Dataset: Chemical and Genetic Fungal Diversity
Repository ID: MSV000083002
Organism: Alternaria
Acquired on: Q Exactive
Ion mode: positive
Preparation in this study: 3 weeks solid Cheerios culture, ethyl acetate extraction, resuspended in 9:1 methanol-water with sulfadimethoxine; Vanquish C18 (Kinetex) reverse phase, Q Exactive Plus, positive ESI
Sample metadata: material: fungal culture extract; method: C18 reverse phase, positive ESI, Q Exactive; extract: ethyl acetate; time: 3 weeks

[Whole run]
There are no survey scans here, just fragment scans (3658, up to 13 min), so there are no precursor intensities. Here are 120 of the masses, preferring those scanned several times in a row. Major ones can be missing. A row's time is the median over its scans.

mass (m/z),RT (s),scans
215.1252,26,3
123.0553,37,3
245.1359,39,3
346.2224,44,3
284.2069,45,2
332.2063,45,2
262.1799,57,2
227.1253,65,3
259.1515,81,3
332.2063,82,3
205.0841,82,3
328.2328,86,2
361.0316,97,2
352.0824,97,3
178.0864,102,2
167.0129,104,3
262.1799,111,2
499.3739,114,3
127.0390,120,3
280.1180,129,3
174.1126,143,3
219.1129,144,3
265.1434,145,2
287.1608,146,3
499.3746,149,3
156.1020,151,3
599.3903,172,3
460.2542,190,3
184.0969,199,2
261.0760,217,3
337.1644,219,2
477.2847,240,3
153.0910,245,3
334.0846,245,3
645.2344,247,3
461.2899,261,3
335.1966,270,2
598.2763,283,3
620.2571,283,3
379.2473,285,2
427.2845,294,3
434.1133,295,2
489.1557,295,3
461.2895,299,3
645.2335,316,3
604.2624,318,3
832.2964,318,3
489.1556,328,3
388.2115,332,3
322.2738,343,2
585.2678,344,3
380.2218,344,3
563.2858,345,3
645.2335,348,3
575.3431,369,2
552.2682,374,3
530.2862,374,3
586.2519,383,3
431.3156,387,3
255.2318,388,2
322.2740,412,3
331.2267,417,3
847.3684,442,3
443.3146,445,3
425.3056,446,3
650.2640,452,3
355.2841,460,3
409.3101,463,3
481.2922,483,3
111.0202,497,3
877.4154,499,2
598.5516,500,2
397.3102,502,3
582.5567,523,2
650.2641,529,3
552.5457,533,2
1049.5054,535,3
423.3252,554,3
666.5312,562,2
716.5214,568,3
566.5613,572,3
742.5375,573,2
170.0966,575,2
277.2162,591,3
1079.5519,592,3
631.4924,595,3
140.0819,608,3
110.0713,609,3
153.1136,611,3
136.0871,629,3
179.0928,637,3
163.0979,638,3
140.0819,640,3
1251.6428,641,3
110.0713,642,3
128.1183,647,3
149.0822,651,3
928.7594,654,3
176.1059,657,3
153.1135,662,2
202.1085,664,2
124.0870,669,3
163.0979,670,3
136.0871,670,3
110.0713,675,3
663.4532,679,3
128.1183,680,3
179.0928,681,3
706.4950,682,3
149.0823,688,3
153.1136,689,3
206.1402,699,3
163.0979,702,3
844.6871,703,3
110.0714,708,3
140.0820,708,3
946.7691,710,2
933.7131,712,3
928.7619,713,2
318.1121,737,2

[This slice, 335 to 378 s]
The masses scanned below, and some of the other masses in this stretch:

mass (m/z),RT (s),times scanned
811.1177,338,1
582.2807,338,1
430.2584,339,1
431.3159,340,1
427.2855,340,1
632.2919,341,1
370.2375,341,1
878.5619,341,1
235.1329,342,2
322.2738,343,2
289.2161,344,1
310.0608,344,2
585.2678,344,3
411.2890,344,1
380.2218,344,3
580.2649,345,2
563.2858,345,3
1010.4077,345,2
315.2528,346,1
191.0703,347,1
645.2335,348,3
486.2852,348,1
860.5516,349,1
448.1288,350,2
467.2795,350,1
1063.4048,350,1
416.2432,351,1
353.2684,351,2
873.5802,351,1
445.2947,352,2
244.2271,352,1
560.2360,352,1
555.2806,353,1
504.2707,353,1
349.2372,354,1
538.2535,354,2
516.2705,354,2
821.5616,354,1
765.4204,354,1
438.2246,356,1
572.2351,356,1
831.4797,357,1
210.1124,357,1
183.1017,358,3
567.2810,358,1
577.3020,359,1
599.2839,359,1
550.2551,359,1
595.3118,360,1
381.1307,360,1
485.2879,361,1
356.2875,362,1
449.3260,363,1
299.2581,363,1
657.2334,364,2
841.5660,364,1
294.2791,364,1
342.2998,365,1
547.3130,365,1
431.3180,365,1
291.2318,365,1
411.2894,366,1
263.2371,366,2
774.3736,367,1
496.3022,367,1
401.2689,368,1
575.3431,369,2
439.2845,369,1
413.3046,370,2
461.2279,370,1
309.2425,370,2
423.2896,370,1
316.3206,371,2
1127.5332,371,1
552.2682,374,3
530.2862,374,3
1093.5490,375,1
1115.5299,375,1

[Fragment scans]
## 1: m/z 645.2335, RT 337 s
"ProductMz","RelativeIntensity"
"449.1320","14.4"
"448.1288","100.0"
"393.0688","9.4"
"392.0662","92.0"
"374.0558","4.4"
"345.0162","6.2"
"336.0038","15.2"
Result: Tentative composition C33H39O13+. The selected precursor is its M+2 isotope peak.

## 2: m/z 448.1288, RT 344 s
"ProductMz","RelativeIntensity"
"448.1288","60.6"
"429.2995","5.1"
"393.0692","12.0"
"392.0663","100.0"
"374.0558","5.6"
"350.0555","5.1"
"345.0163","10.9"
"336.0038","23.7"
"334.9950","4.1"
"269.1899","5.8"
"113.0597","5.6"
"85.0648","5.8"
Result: Reads as metal adduct ion. Confidence 0.50.

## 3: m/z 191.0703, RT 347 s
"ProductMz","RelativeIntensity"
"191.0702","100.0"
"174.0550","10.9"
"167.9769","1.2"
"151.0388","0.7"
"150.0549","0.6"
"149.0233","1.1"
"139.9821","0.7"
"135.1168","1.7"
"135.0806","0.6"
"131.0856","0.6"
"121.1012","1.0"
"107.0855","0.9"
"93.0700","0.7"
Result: Ion formula C11H11O3+; adduct and structure open. May be an in-source fragment.

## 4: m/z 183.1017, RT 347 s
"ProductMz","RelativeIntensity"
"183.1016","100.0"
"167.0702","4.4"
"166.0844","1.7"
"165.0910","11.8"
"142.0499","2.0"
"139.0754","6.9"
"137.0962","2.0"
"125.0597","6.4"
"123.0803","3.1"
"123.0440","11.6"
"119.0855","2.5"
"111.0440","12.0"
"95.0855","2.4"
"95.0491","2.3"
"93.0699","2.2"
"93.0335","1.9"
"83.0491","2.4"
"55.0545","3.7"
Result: C10H15O3+; most likely C10H14O3 as [M+H]+. No structure assigned. Confidence 0.86.
Peaks: m/z 55.0545 C4H7+; m/z 83.0491 C5H7O+; m/z 93.0335 C6H5O+ (loss of C4H10O2); m/z 93.0699 C7H9+ (loss of C3H6O3); m/z 95.0491 C6H7O+ (loss of C4H8O2); m/z 95.0855 C7H11+ (loss of C3H4O3); m/z 111.0440 C6H7O2+ (loss of C4H8O); m/z 119.0855 C9H11+ (loss of CH2O2 + H2O); m/z 123.0440 C7H7O2+ (loss of C3H8O); m/z 123.0803 C8H11O+ (loss of C2H4O2); m/z 125.0597 C7H9O2+ (loss of C3H6O); m/z 137.0962 C9H13O+ (loss of CH2O2); m/z 139.0754 C8H11O2+ (loss of C2H4O); m/z 165.0910 C10H13O2+ (loss of H2O); m/z 167.0702 C9H11O3+ (loss of CH4); m/z 183.1016 C10H15O3+ (precursor)

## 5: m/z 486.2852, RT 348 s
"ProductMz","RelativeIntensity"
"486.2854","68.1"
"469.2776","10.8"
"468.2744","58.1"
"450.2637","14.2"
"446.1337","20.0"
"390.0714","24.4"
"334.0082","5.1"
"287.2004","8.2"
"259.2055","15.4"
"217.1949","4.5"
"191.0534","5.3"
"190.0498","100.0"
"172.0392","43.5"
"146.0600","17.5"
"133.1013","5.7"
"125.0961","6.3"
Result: Tentative composition C28H40NO6+. Confidence 0.81.
Peaks: m/z 125.0961 C8H13O+; m/z 133.1013 C10H13+; m/z 146.0600 C9H8NO+; m/z 172.0392 C10H6NO2+; m/z 190.0498 C10H8NO3+; m/z 217.1949 C16H25+; m/z 259.2055 C18H27O+; m/z 287.2004 C19H27O2+; m/z 450.2637 C28H36NO4+ (loss of 2 H2O); m/z 468.2744 C28H38NO5+ (loss of H2O); m/z 486.2854 C28H40NO6+ (precursor)

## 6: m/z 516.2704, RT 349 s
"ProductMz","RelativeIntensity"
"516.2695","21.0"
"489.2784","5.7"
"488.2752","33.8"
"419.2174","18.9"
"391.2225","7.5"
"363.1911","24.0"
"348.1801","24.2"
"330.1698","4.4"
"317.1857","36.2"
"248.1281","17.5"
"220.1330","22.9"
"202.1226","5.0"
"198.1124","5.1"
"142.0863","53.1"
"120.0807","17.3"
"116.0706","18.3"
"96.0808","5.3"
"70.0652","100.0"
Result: C27H38N3O7+; most likely C27H37N3O7 as [M+H]+. No structure assigned. Confidence 1.00. Likely class: Peptidomimetics.
Peaks: m/z 70.0652 C4H8N+; m/z 96.0808 C6H10N+; m/z 116.0706 C5H10NO2+; m/z 120.0807 C8H10N+; m/z 142.0863 C7H12NO2+; m/z 198.1124 C10H16NO3+; m/z 202.1226 C13H16NO+; m/z 220.1330 C13H18NO2+; m/z 248.1281 C14H18NO3+; m/z 317.1857 C18H25N2O3+; m/z 330.1698 C19H24NO4+; m/z 348.1801 C19H26NO5+; m/z 363.1911 C19H27N2O5+; m/z 391.2225 C21H31N2O5+; m/z 419.2174 C22H31N2O6+ (loss of C5H7NO); m/z 488.2752 C26H38N3O6+ (loss of CO); m/z 516.2695 C27H38N3O7+ (precursor)
Chance of each structure for C27H37N3O7 [M+H]+: CC1NC(=O)C(C(C)C)OC(=O)C(Cc2ccccc2)NC(=O)C(C(C)C)OC(=O)C2CCCN2C1=O (in silico): 0.18; other: 0.82

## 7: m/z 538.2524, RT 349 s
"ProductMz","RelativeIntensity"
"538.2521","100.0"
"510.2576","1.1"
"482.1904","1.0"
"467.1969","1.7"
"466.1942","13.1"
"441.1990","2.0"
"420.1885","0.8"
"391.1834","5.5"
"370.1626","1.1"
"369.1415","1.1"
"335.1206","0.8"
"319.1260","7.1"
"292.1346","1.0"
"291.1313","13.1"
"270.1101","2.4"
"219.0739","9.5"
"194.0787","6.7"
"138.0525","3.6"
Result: Comes out with scan 6, and together they fit one molecule, C27H37N3O7, as [M+H]+ there and [M+Na]+ here. So this ion is probably C27H37N3NaO7+.
Peaks: m/z 138.0525 C5H9NNaO2+; m/z 194.0787 C8H13NNaO3+; m/z 219.0739 C9H12N2NaO3+; m/z 270.1101 C14H17NNaO3+; m/z 291.1313 C13H20N2NaO4+; m/z 319.1260 C14H20N2NaO5+; m/z 335.1206 C14H20N2NaO6+; m/z 369.1415 C18H22N2NaO5+; m/z 370.1626 C19H25NNaO5+; m/z 391.1834 C18H28N2NaO6+; m/z 420.1885 C22H27N3NaO4+; m/z 441.1990 C22H30N2NaO6+ (loss of C5H7NO); m/z 466.1942 C23H29N3NaO6+ (loss of C4H8O); m/z 482.1904 C23H29N3NaO7+ (loss of C4H8); m/z 510.2576 C26H37N3NaO6+ (loss of CO); m/z 538.2521 C27H37N3NaO7+ (precursor)
Chance of each structure for C27H37N3O7 [M+Na]+: CC1NC(=O)C(C(C)C)OC(=O)C(Cc2ccccc2)NC(=O)C(C(C)C)OC(=O)C2CCCN2C1=O (in silico): 0.15; other: 0.85

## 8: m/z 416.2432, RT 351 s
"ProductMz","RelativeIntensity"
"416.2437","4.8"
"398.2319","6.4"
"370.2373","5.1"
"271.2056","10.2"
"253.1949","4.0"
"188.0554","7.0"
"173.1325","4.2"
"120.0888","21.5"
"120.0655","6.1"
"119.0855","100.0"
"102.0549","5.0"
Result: Ion formula C24H34NO5+; adduct and structure open. Confidence 0.96.
Peaks: m/z 102.0549 C4H8NO2+; m/z 119.0855 C9H11+; m/z 120.0655 C4H10NO3+; m/z 173.1325 C13H17+; m/z 188.0554 C7H10NO5+; m/z 253.1949 C19H25+; m/z 271.2056 C19H27O+; m/z 370.2373 C23H32NO3+ (loss of CH2O2); m/z 398.2319 C24H32NO4+ (loss of H2O); m/z 416.2437 C24H34NO5+ (precursor)

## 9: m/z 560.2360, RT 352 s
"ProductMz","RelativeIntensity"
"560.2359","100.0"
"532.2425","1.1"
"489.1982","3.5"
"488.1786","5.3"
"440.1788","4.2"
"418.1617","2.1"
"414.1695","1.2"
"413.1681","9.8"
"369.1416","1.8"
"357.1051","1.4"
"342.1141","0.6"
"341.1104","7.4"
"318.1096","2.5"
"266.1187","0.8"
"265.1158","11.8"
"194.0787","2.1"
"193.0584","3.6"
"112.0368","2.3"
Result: Appears at about the same time as scan 6, and together they fit one molecule, C27H37N3O7, as [M+H]+ there and [M+2Na-H]+ here. Going by this scan only: C29H35N3NaO7+; most likely C29H35N3O7 as [M+Na]+. No structure assigned. Confidence 0.98. Likely class: Peptidomimetics.
Peaks: m/z 112.0368 C3H7NNaO2+; m/z 193.0584 C7H10N2NaO3+; m/z 194.0787 C8H13NNaO3+; m/z 265.1158 C11H18N2NaO4+; m/z 318.1096 C18H17NNaO3+; m/z 341.1104 C16H18N2NaO5+; m/z 357.1051 C16H18N2NaO6+; m/z 369.1416 C18H22N2NaO5+; m/z 413.1681 C20H26N2NaO6+; m/z 440.1788 C21H27N3NaO6+; m/z 488.1786 C25H27N3NaO6+ (loss of C4H8O); m/z 489.1982 C26H30N2NaO6+ (loss of C3H5NO); m/z 532.2425 C28H35N3NaO6+ (loss of CO); m/z 560.2359 C29H35N3NaO7+ (precursor)

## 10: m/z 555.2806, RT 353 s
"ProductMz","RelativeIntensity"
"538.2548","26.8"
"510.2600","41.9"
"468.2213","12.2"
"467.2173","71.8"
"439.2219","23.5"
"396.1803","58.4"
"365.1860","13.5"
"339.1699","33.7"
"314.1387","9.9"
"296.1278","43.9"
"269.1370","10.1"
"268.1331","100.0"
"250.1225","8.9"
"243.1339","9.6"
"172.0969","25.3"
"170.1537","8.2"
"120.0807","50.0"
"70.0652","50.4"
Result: C29H39N4O7+; most likely C29H35N3O7 as [M+NH4]+. No structure assigned. Confidence 0.91. Likely class: Peptidomimetics. This ion alone may not settle the call.
Peaks: m/z 70.0652 C4H8N+; m/z 120.0807 C8H10N+; m/z 170.1537 C10H20NO+; m/z 172.0969 C8H14NO3+; m/z 243.1339 C11H19N2O4+; m/z 250.1225 C17H16NO+; m/z 268.1331 C17H18NO2+; m/z 296.1278 C18H18NO3+; m/z 314.1387 C18H20NO4+; m/z 339.1699 C20H23N2O3+; m/z 365.1860 C22H25N2O3+; m/z 396.1803 C23H26NO5+; m/z 439.2219 C25H31N2O5+; m/z 467.2173 C26H31N2O6+ (loss of C3H8N2O); m/z 510.2600 C28H36N3O6+ (loss of CH3NO); m/z 538.2548 C29H36N3O7+ (loss of NH3)

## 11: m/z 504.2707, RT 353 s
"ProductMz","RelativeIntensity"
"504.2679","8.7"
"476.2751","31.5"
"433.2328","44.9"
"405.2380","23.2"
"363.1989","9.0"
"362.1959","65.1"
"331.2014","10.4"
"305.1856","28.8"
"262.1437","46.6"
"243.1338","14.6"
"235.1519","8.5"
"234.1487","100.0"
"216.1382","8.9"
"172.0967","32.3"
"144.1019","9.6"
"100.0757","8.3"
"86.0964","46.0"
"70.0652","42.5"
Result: C26H38N3O7+; most likely C26H37N3O7 as [M+H]+. No structure assigned. Confidence 0.99. Likely class: Peptidomimetics.
Peaks: m/z 70.0652 C4H8N+; m/z 86.0964 C5H12N+; m/z 100.0757 C5H10NO+; m/z 144.1019 C7H14NO2+; m/z 172.0967 C8H14NO3+; m/z 216.1382 C14H18NO+; m/z 234.1487 C14H20NO2+; m/z 243.1338 C11H19N2O4+; m/z 262.1437 C15H20NO3+; m/z 305.1856 C17H25N2O3+; m/z 331.2014 C19H27N2O3+; m/z 362.1959 C20H28NO5+; m/z 405.2380 C22H33N2O5+ (loss of C4H5NO2); m/z 433.2328 C23H33N2O6+ (loss of C3H5NO); m/z 476.2751 C25H38N3O6+ (loss of CO); m/z 504.2679 C26H38N3O7+ (precursor)

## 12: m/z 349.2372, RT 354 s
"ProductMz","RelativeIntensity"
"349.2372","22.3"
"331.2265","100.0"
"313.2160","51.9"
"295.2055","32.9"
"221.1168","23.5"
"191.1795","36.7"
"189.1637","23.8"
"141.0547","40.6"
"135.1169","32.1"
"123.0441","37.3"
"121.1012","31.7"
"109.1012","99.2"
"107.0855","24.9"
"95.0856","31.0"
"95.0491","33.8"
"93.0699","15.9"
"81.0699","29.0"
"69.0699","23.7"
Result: Ion formula C21H33O4+; adduct and structure open. Confidence 1.00. Likely class: Prenol lipids.
Peaks: m/z 69.0699 C5H9+; m/z 81.0699 C6H9+; m/z 93.0699 C7H9+; m/z 95.0491 C6H7O+; m/z 95.0856 C7H11+; m/z 107.0855 C8H11+; m/z 109.1012 C8H13+; m/z 121.1012 C9H13+; m/z 123.0441 C7H7O2+; m/z 135.1169 C10H15+; m/z 141.0547 C7H9O3+; m/z 189.1637 C14H21+; m/z 191.1795 C14H23+; m/z 221.1168 C13H17O3+; m/z 295.2055 C21H27O+ (loss of 3 H2O); m/z 313.2160 C21H29O2+ (loss of 2 H2O); m/z 331.2265 C21H31O3+ (loss of H2O); m/z 349.2372 C21H33O4+ (precursor)

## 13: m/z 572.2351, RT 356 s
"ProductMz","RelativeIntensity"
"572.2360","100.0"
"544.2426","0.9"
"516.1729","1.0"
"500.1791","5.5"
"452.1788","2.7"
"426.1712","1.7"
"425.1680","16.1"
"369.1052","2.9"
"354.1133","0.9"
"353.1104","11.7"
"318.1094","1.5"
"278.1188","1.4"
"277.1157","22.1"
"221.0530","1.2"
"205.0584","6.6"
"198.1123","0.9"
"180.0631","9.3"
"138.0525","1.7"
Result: C30H35N3NaO7+; most likely C30H35N3O7 as [M+Na]+. No structure assigned. This ion alone may not settle the call. Confidence 0.88.
Peaks: m/z 138.0525 C5H9NNaO2+; m/z 180.0631 C7H11NNaO3+; m/z 198.1123 C10H16NO3+; m/z 205.0584 C8H10N2NaO3+; m/z 221.0530 C8H10N2NaO4+; m/z 277.1157 C12H18N2NaO4+; m/z 353.1104 C17H18N2NaO5+; m/z 369.1052 C17H18N2NaO6+; m/z 425.1680 C21H26N2NaO6+; m/z 452.1788 C22H27N3NaO6+; m/z 500.1791 C26H27N3NaO6+ (loss of C4H8O); m/z 516.1729 C26H27N3NaO7+ (loss of C4H8); m/z 544.2426 C29H35N3NaO6+ (loss of CO); m/z 572.2360 C30H35N3NaO7+ (precursor)

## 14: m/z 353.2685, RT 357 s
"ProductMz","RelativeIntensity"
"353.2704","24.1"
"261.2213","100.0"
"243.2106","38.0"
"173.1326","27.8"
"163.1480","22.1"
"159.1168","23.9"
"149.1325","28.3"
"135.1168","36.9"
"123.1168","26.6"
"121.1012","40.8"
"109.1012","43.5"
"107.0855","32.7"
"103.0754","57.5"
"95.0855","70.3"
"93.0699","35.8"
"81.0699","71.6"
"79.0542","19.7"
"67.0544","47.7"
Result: Lipid MG 18:3 (C21H36O4, [M+H]+); chains and positions are not fixed. Confidence 0.93.
Peaks: m/z 67.0544 C5H7+; m/z 79.0542 C6H7+; m/z 81.0699 C6H9+; m/z 93.0699 C7H9+; m/z 95.0855 C7H11+; m/z 103.0754 C5H11O2+; m/z 107.0855 C8H11+; m/z 109.1012 C8H13+; m/z 121.1012 C9H13+; m/z 123.1168 C9H15+; m/z 135.1168 C10H15+; m/z 149.1325 C11H17+; m/z 159.1168 C12H15+; m/z 163.1480 C12H19+; m/z 173.1326 C13H17+; m/z 243.2106 C18H27+; m/z 261.2213 C18H29O+ (loss of C3H8O3); m/z 353.2704 C21H37O4+ (precursor)

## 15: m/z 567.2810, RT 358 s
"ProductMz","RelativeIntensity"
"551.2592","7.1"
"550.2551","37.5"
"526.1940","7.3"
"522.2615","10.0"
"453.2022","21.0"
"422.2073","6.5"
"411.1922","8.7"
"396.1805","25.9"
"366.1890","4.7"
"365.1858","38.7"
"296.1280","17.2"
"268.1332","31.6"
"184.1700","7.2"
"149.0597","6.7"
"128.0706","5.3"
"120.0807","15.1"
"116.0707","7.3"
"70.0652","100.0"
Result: Comes out with scan 13, and the two masses fit one molecule, C30H35N3O7, as [M+Na]+ there and [M+NH4]+ here. The ion is then C30H39N4O7+.
Peaks: m/z 70.0652 C4H8N+; m/z 116.0707 C5H10NO2+; m/z 120.0807 C8H10N+; m/z 128.0706 C6H10NO2+; m/z 149.0597 C9H9O2+; m/z 184.1700 C11H22NO+; m/z 268.1332 C17H18NO2+; m/z 296.1280 C18H18NO3+; m/z 365.1858 C22H25N2O3+; m/z 396.1805 C23H26NO5+; m/z 411.1922 C23H27N2O5+; m/z 422.2073 C24H28N3O4+; m/z 453.2022 C25H29N2O6+; m/z 522.2615 C29H36N3O6+ (loss of CH3NO); m/z 550.2551 C30H36N3O7+ (loss of NH3)
Chance of each structure for C30H35N3O7 [M+NH4]+: CC(C)C1OC(=O)C(Cc2ccccc2)NC(=O)C(Cc2ccccc2)OC(=O)C2CCCN2C(=O)CNC1=O (in silico): 0.20; other: 0.80

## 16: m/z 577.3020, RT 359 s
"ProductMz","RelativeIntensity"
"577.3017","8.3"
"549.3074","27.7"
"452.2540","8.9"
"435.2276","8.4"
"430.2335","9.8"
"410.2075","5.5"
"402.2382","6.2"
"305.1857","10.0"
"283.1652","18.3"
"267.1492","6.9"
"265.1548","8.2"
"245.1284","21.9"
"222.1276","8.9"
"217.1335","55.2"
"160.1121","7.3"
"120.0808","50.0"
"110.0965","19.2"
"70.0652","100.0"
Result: C32H41N4O6+; most likely C32H40N4O6 as [M+H]+. No structure assigned. Confidence 0.99.
Peaks: m/z 70.0652 C4H8N+; m/z 110.0965 C7H12N+; m/z 120.0808 C8H10N+; m/z 160.1121 C11H14N+; m/z 217.1335 C13H17N2O+; m/z 222.1276 C16H16N+; m/z 245.1284 C14H17N2O2+; m/z 265.1548 C14H21N2O3+; m/z 267.1492 C17H19N2O+; m/z 283.1652 C14H23N2O4+; m/z 305.1857 C17H25N2O3+; m/z 402.2382 C22H32N3O4+; m/z 410.2075 C23H28N3O4+; m/z 430.2335 C23H32N3O5+; m/z 435.2276 C26H31N2O4+; m/z 452.2540 C26H34N3O4+; m/z 549.3074 C31H41N4O5+ (loss of CO); m/z 577.3017 C32H41N4O6+ (precursor)

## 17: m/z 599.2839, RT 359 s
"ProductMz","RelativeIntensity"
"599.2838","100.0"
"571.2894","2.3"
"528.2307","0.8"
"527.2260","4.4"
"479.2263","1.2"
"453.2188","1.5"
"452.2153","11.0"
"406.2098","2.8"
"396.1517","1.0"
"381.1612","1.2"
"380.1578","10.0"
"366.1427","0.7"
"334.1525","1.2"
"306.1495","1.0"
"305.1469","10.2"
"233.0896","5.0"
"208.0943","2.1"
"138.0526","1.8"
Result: Comes out with scan 16, and together they fit one molecule, C32H40N4O6, as [M+H]+ there and [M+Na]+ here. That would make the ion C32H40N4NaO6+.
Peaks: m/z 138.0526 C5H9NNaO2+; m/z 208.0943 C9H15NNaO3+; m/z 233.0896 C10H14N2NaO3+; m/z 305.1469 C14H22N2NaO4+; m/z 334.1525 C18H21N3NaO2+; m/z 366.1427 C18H21N3NaO4+; m/z 380.1578 C19H23N3NaO4+; m/z 396.1517 C19H23N3NaO5+; m/z 406.2098 C22H29N3NaO3+; m/z 452.2153 C23H31N3NaO5+; m/z 479.2263 C24H32N4NaO5+; m/z 527.2260 C28H32N4NaO5+ (loss of C4H8O); m/z 571.2894 C31H40N4NaO5+ (loss of CO); m/z 599.2838 C32H40N4NaO6+ (precursor)

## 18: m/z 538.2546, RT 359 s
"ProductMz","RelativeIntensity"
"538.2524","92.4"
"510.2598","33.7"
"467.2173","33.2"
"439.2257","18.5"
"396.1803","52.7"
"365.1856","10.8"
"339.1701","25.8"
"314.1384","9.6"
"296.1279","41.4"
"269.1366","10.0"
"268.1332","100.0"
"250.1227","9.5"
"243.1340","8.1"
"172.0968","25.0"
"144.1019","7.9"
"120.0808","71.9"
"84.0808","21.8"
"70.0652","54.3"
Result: Appears at about the same time as scan 6, and the two masses fit one molecule, C27H37N3O7, as [M+H]+ there and [M+Na]+ here. From this scan alone: C29H36N3O7+; most likely C29H35N3O7 as [M+H]+. No structure assigned. Confidence 0.89. Likely class: Peptidomimetics.
Peaks: m/z 70.0652 C4H8N+; m/z 84.0808 C5H10N+; m/z 120.0808 C8H10N+; m/z 144.1019 C7H14NO2+; m/z 172.0968 C8H14NO3+; m/z 243.1340 C11H19N2O4+; m/z 250.1227 C17H16NO+; m/z 268.1332 C17H18NO2+; m/z 296.1279 C18H18NO3+; m/z 314.1384 C18H20NO4+; m/z 339.1701 C20H23N2O3+; m/z 365.1856 C22H25N2O3+; m/z 396.1803 C23H26NO5+; m/z 439.2257 C28H29N3O2+•; m/z 467.2173 C26H31N2O6+ (loss of C3H5NO); m/z 510.2598 C28H36N3O6+ (loss of CO); m/z 538.2524 C29H36N3O7+ (precursor)
Chance of each structure for C29H35N3O7 [M+H]+: CC1NC(=O)C(C(C)C)OC(=O)C(Cc2ccccc2)NC(=O)C(Cc2ccccc2)OC(=O)C(C)NC1=O (in silico): 0.18; other: 0.82

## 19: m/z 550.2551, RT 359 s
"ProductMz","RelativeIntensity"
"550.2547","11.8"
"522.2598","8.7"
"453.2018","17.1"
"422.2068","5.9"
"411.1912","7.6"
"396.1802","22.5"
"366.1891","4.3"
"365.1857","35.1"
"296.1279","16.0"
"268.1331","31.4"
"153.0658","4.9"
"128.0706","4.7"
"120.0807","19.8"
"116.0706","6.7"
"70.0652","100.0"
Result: Elutes with scan 13, and the two masses fit one molecule, C30H35N3O7, as [M+Na]+ there and [M+H]+ here. So this ion is probably C30H36N3O7+.
Peaks: m/z 70.0652 C4H8N+; m/z 116.0706 C5H10NO2+; m/z 120.0807 C8H10N+; m/z 128.0706 C6H10NO2+; m/z 153.0658 C7H9N2O2+; m/z 268.1331 C17H18NO2+; m/z 296.1279 C18H18NO3+; m/z 365.1857 C22H25N2O3+; m/z 396.1802 C23H26NO5+; m/z 411.1912 C23H27N2O5+; m/z 422.2068 C24H28N3O4+; m/z 453.2018 C25H29N2O6+ (loss of C5H7NO); m/z 522.2598 C29H36N3O6+ (loss of CO); m/z 550.2547 C30H36N3O7+ (precursor)
Chance of each structure for C30H35N3O7 [M+H]+: CC(C)C1OC(=O)C(Cc2ccccc2)NC(=O)C(Cc2ccccc2)OC(=O)C2CCCN2C(=O)CNC1=O (in silico): 0.16; other: 0.84

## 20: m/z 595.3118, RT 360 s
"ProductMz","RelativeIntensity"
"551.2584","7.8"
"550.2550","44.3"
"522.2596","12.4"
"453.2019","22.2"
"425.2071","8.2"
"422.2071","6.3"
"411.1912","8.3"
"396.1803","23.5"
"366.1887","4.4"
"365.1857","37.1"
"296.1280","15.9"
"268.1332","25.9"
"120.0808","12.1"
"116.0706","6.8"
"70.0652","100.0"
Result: Tentative composition C32H43N4O7+. This ion alone may not settle the call. Confidence 0.85.
Peaks: m/z 70.0652 C4H8N+; m/z 116.0706 C5H10NO2+; m/z 120.0808 C8H10N+; m/z 268.1332 C17H18NO2+; m/z 296.1280 C18H18NO3+; m/z 365.1857 C22H25N2O3+; m/z 396.1803 C23H26NO5+; m/z 411.1912 C23H27N2O5+; m/z 422.2071 C24H28N3O4+; m/z 425.2071 C24H29N2O5+; m/z 453.2019 C25H29N2O6+; m/z 522.2596 C29H36N3O6+ (loss of C3H7NO); m/z 550.2550 C30H36N3O7+ (loss of C2H7N)

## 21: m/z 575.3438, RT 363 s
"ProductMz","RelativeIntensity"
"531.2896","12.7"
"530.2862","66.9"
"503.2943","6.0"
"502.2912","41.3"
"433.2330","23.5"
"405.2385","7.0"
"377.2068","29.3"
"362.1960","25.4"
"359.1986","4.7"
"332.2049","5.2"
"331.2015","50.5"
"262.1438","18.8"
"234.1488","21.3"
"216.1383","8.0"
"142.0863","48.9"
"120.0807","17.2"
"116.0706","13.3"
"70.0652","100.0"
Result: C30H47N4O7+; most likely C30H46N4O7 as [M+H]+. No structure assigned. A better scan would help confirm this. Confidence 0.87.
Peaks: m/z 70.0652 C4H8N+; m/z 116.0706 C5H10NO2+; m/z 120.0807 C8H10N+; m/z 142.0863 C7H12NO2+; m/z 216.1383 C14H18NO+; m/z 234.1488 C14H20NO2+; m/z 262.1438 C15H20NO3+; m/z 331.2015 C19H27N2O3+; m/z 362.1960 C20H28NO5+; m/z 377.2068 C20H29N2O5+; m/z 405.2385 C22H33N2O5+; m/z 433.2330 C23H33N2O6+; m/z 502.2912 C27H40N3O6+ (loss of C3H7NO); m/z 530.2862 C28H40N3O7+ (loss of C2H7N)

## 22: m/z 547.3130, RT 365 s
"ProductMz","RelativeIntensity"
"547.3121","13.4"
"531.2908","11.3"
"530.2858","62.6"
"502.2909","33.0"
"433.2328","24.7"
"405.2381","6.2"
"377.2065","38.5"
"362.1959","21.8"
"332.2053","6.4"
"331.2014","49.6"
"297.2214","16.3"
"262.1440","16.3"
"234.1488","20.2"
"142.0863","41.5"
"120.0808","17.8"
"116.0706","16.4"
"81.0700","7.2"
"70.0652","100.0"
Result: C28H43N4O7+; most likely C28H39N3O7 as [M+NH4]+. No structure assigned. Confidence 0.99. Likely class: Peptidomimetics.
Peaks: m/z 70.0652 C4H8N+; m/z 81.0700 C6H9+; m/z 116.0706 C5H10NO2+; m/z 120.0808 C8H10N+; m/z 142.0863 C7H12NO2+; m/z 234.1488 C14H20NO2+; m/z 262.1440 C15H20NO3+; m/z 297.2214 C21H29O+; m/z 331.2014 C19H27N2O3+; m/z 362.1959 C20H28NO5+; m/z 377.2065 C20H29N2O5+; m/z 405.2381 C22H33N2O5+; m/z 433.2328 C23H33N2O6+; m/z 502.2909 C27H40N3O6+ (loss of CH3NO); m/z 530.2858 C28H40N3O7+ (loss of NH3); m/z 547.3121 C28H43N4O7+ (precursor)

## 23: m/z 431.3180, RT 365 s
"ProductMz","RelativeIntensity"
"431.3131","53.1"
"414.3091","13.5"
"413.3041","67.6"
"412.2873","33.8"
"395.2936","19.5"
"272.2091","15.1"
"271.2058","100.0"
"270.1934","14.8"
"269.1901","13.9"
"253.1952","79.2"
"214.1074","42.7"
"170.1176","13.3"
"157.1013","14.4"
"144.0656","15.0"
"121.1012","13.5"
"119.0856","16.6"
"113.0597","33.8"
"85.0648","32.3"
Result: By mass alone: 170.1176 C9H16NO2+, 157.1013 C12H13+, 144.0656 C6H10NO3+, 121.1012 C9H13+, 119.0856 C9H11+, 113.0597 C6H9O2+, 85.0648 C5H9O+.

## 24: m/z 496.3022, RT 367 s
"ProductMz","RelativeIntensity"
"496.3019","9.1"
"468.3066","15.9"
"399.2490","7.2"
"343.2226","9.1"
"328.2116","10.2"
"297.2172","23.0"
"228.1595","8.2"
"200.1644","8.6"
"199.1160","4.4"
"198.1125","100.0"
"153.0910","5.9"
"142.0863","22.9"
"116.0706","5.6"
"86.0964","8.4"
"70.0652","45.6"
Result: Tentative composition C25H42N3O7+. Confidence 0.59.
Peaks: m/z 70.0652 C4H8N+; m/z 86.0964 C5H12N+; m/z 116.0706 C5H10NO2+; m/z 142.0863 C7H12NO2+; m/z 153.0910 C9H13O2+; m/z 198.1125 C10H16NO3+; m/z 200.1644 C11H22NO2+; m/z 228.1595 C12H22NO3+; m/z 297.2172 C16H29N2O3+; m/z 328.2116 C17H30NO5+; m/z 343.2226 C17H31N2O5+; m/z 399.2490 C20H35N2O6+ (loss of C5H7NO); m/z 468.3066 C24H42N3O6+ (loss of CO); m/z 496.3019 C25H42N3O7+ (precursor)

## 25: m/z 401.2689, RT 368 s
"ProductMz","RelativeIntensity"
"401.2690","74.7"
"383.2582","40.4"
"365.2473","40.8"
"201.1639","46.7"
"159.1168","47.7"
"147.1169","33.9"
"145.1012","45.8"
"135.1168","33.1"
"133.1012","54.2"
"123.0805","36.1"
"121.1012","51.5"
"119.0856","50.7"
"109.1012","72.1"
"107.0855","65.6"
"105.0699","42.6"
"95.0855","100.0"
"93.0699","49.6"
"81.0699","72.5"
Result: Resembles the [M+H]+ spectrum of a known compound (COC(=O)C1(C)CCC2(C)CCC3(C)C(=C2C1)CC(=O)C1C2(C)CCC(O)C(C)(C)C2CCC13C, m/z 485.3625); the precursor differs by -C6H12. Likely C25H36O4, observed as [M+H]+. The scaffold is a hypothesis.
Peaks: m/z 81.0699 C6H9+; m/z 93.0699 C7H9+; m/z 95.0855 C7H11+; m/z 105.0699 C8H9+; m/z 107.0855 C8H11+; m/z 109.1012 C8H13+; m/z 119.0856 C9H11+; m/z 121.1012 C9H13+; m/z 123.0805 C8H11O+; m/z 133.1012 C10H13+; m/z 135.1168 C10H15+; m/z 145.1012 C11H13+; m/z 147.1169 C11H15+; m/z 159.1168 C12H15+; m/z 401.2690 C25H37O4+ (precursor)

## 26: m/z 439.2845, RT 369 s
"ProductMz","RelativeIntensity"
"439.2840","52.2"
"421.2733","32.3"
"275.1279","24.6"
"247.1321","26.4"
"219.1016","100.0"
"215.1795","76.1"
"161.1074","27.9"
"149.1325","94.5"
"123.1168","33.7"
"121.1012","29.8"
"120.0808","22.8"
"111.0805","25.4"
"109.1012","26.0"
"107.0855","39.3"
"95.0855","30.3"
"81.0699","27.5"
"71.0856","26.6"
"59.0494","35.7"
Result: Formula only (level 4): ion C28H39O4+; adduct uncertain.
Peaks: m/z 59.0494 C3H7O+; m/z 71.0856 C5H11+; m/z 81.0699 C6H9+; m/z 95.0855 C7H11+; m/z 107.0855 C8H11+; m/z 109.1012 C8H13+; m/z 111.0805 C7H11O+; m/z 121.1012 C9H13+; m/z 123.1168 C9H15+; m/z 149.1325 C11H17+; m/z 215.1795 C16H23+; m/z 219.1016 C13H15O3+; m/z 247.1321 C15H19O3+; m/z 275.1279 C16H19O4+; m/z 421.2733 C28H37O3+ (loss of H2O); m/z 439.2840 C28H39O4+ (precursor)

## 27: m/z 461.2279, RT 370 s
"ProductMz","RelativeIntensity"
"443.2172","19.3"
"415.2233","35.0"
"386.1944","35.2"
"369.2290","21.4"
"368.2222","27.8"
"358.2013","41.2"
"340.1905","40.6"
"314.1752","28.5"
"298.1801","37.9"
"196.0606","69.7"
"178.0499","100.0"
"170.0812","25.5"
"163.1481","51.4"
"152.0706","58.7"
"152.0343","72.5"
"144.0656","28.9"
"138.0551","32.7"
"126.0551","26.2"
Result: Tentative composition C24H33N2O7+. Confidence 0.62.
Peaks: m/z 126.0551 C6H8NO2+; m/z 138.0551 C7H8NO2+; m/z 144.0656 C6H10NO3+; m/z 152.0343 C7H6NO3+; m/z 152.0706 C8H10NO2+; m/z 163.1481 C12H19+; m/z 170.0812 C8H12NO3+; m/z 178.0499 C9H8NO3+; m/z 196.0606 C9H10NO4+; m/z 298.1801 C19H24NO2+; m/z 314.1752 C19H24NO3+; m/z 340.1905 C21H26NO3+; m/z 358.2013 C21H28NO4+; m/z 368.2222 C23H30NO3+ (loss of CH3NO4); m/z 369.2290 C23H31NO3+•; m/z 415.2233 C23H31N2O5+ (loss of CH2O2); m/z 443.2172 C24H31N2O6+ (loss of H2O)

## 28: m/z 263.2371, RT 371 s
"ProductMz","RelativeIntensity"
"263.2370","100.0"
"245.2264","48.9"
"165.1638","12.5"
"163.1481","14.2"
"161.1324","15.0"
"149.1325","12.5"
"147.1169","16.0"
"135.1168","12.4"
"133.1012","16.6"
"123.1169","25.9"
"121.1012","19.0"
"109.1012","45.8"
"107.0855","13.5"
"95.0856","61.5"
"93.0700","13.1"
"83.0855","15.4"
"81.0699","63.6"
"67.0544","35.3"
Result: Ion formula C18H31O+; adduct and structure open. Confidence 1.00. Likely class: Fatty Acyls.
Peaks: m/z 67.0544 C5H7+; m/z 81.0699 C6H9+; m/z 83.0855 C6H11+; m/z 93.0700 C7H9+; m/z 95.0856 C7H11+; m/z 107.0855 C8H11+; m/z 109.1012 C8H13+; m/z 121.1012 C9H13+; m/z 123.1169 C9H15+; m/z 133.1012 C10H13+; m/z 135.1168 C10H15+; m/z 147.1169 C11H15+; m/z 149.1325 C11H17+; m/z 161.1324 C12H17+; m/z 163.1481 C12H19+; m/z 165.1638 C12H21+ (loss of C6H10O); m/z 245.2264 C18H29+ (loss of H2O); m/z 263.2370 C18H31O+ (precursor)

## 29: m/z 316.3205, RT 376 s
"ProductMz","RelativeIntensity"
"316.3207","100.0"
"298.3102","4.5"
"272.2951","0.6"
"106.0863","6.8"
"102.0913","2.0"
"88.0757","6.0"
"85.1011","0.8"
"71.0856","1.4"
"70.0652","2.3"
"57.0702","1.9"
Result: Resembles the [M+H]+ spectrum of Lauryldiethanolamine (CCCCCCCCCCCCN(CCO)CCO, m/z 274.2741); the precursor differs by +C3H6. That gives C19H41NO2 ([M+H]+). Reads as C3H6 more (longer chain). The formula is firmer than the structure.
Peaks: m/z 57.0702 C4H9+; m/z 70.0652 C4H8N+; m/z 71.0856 C5H11+; m/z 85.1011 C6H13+; m/z 88.0757 C4H10NO+; m/z 102.0913 C5H12NO+; m/z 106.0863 C4H12NO2+; m/z 272.2951 C17H38NO+ (loss of C2H4O); m/z 298.3102 C19H40NO+ (loss of H2O); m/z 316.3207 C19H42NO2+ (precursor)

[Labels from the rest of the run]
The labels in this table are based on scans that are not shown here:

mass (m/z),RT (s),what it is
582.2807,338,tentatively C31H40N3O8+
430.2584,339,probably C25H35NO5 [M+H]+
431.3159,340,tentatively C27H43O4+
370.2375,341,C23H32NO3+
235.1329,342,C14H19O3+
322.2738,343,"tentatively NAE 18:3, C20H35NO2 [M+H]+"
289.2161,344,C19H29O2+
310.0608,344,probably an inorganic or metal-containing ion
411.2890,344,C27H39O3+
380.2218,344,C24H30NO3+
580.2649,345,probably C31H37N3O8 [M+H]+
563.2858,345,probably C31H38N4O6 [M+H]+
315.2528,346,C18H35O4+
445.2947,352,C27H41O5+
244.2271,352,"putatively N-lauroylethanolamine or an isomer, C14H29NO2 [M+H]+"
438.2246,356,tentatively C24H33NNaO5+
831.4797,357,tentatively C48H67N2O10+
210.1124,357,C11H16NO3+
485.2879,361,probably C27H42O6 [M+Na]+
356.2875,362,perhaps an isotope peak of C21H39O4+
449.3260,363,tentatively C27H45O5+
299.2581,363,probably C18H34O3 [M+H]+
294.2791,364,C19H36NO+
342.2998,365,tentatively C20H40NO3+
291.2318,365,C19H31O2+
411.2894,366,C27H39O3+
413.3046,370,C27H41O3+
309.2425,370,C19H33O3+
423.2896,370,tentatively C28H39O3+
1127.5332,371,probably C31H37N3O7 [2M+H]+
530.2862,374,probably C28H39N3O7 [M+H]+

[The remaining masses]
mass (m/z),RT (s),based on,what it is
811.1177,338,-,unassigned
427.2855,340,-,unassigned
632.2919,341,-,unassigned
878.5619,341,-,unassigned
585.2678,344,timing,probably [M+Na]+ of the molecule that gives 563.2858 (C31H38N4O6)
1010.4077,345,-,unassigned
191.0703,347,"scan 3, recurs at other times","probably C11H11O3+ (perhaps background, or a peak's tail)"
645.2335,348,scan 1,perhaps an isotope peak of C33H39O13+
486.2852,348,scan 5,tentatively C28H40NO6+
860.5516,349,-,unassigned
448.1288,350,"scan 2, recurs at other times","probably a metal adduct ion (perhaps background, or a peak's tail)"
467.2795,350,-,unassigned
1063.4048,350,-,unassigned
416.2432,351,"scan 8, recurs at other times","C24H34NO5+ (perhaps background, or a peak's tail)"
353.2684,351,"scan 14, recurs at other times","MG 18:3, C21H36O4 [M+H]+ (perhaps background, or a peak's tail)"
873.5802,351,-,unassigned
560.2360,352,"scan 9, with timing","probably C29H35N3O7 [M+Na]+, though it may just be [M+2Na-H]+ of the molecule that gives 516.2705 (C27H37N3O7)"
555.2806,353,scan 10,probably C29H35N3O7 [M+NH4]+
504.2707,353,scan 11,probably C26H37N3O7 [M+H]+
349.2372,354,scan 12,C21H33O4+
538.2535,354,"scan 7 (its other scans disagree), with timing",probably [M+Na]+ of the molecule that gives 516.2705 (C27H37N3O7)
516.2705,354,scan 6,probably C27H37N3O7 [M+H]+
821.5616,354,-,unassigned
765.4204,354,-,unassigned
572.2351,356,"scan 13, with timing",probably [M+Na]+ of the molecule that gives 550.2551 (C30H35N3O7)
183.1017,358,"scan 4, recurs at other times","probably C10H14O3 [M+H]+ (perhaps background, or a peak's tail)"
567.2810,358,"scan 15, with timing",probably [M+NH4]+ of the molecule that gives 550.2551 (C30H35N3O7)
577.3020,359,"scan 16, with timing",probably [M+H]+ of the molecule that gives 599.2839 (C32H40N4O6)
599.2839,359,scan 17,probably C32H40N4O6 [M+Na]+
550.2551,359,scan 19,probably C30H35N3O7 [M+H]+
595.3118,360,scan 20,tentatively C32H43N4O7+
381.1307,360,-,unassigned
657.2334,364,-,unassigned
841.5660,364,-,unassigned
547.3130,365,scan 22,probably C28H39N3O7 [M+NH4]+
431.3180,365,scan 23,unassigned
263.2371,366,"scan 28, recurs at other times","C18H31O+ (perhaps background, or a peak's tail)"
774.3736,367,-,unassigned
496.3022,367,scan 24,tentatively C25H42N3O7+
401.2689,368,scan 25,probably C25H36O4 [M+H]+
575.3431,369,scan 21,probably C30H46N4O7 [M+H]+
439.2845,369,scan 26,C28H39O4+
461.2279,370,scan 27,tentatively C24H33N2O7+
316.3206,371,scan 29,probably C19H41NO2 [M+H]+
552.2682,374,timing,probably [M+Na]+ of the molecule that gives 530.2862 (C28H39N3O7)
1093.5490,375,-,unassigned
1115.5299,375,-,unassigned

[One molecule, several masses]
- At 345 s, 2 masses probably come from one molecule, C31H38N4O6: 563.2858 [M+H]+ and 585.2678 [M+Na]+.
- At 354 s, 2 masses probably come from one molecule, C27H37N3O7: 516.2705 [M+H]+ and 538.2535 [M+Na]+.
- At 359 s, 2 masses probably come from one molecule, C32H40N4O6: 599.2839 [M+Na]+ and 577.3020 [M+H]+.
- At 359 s, 3 masses probably come from one molecule, C30H35N3O7: 550.2551 [M+H]+, 572.2351 [M+Na]+ and 567.2810 [M+NH4]+.
- At 374 s, 2 masses probably come from one molecule, C28H39N3O7: 530.2862 [M+H]+ and 552.2682 [M+Na]+.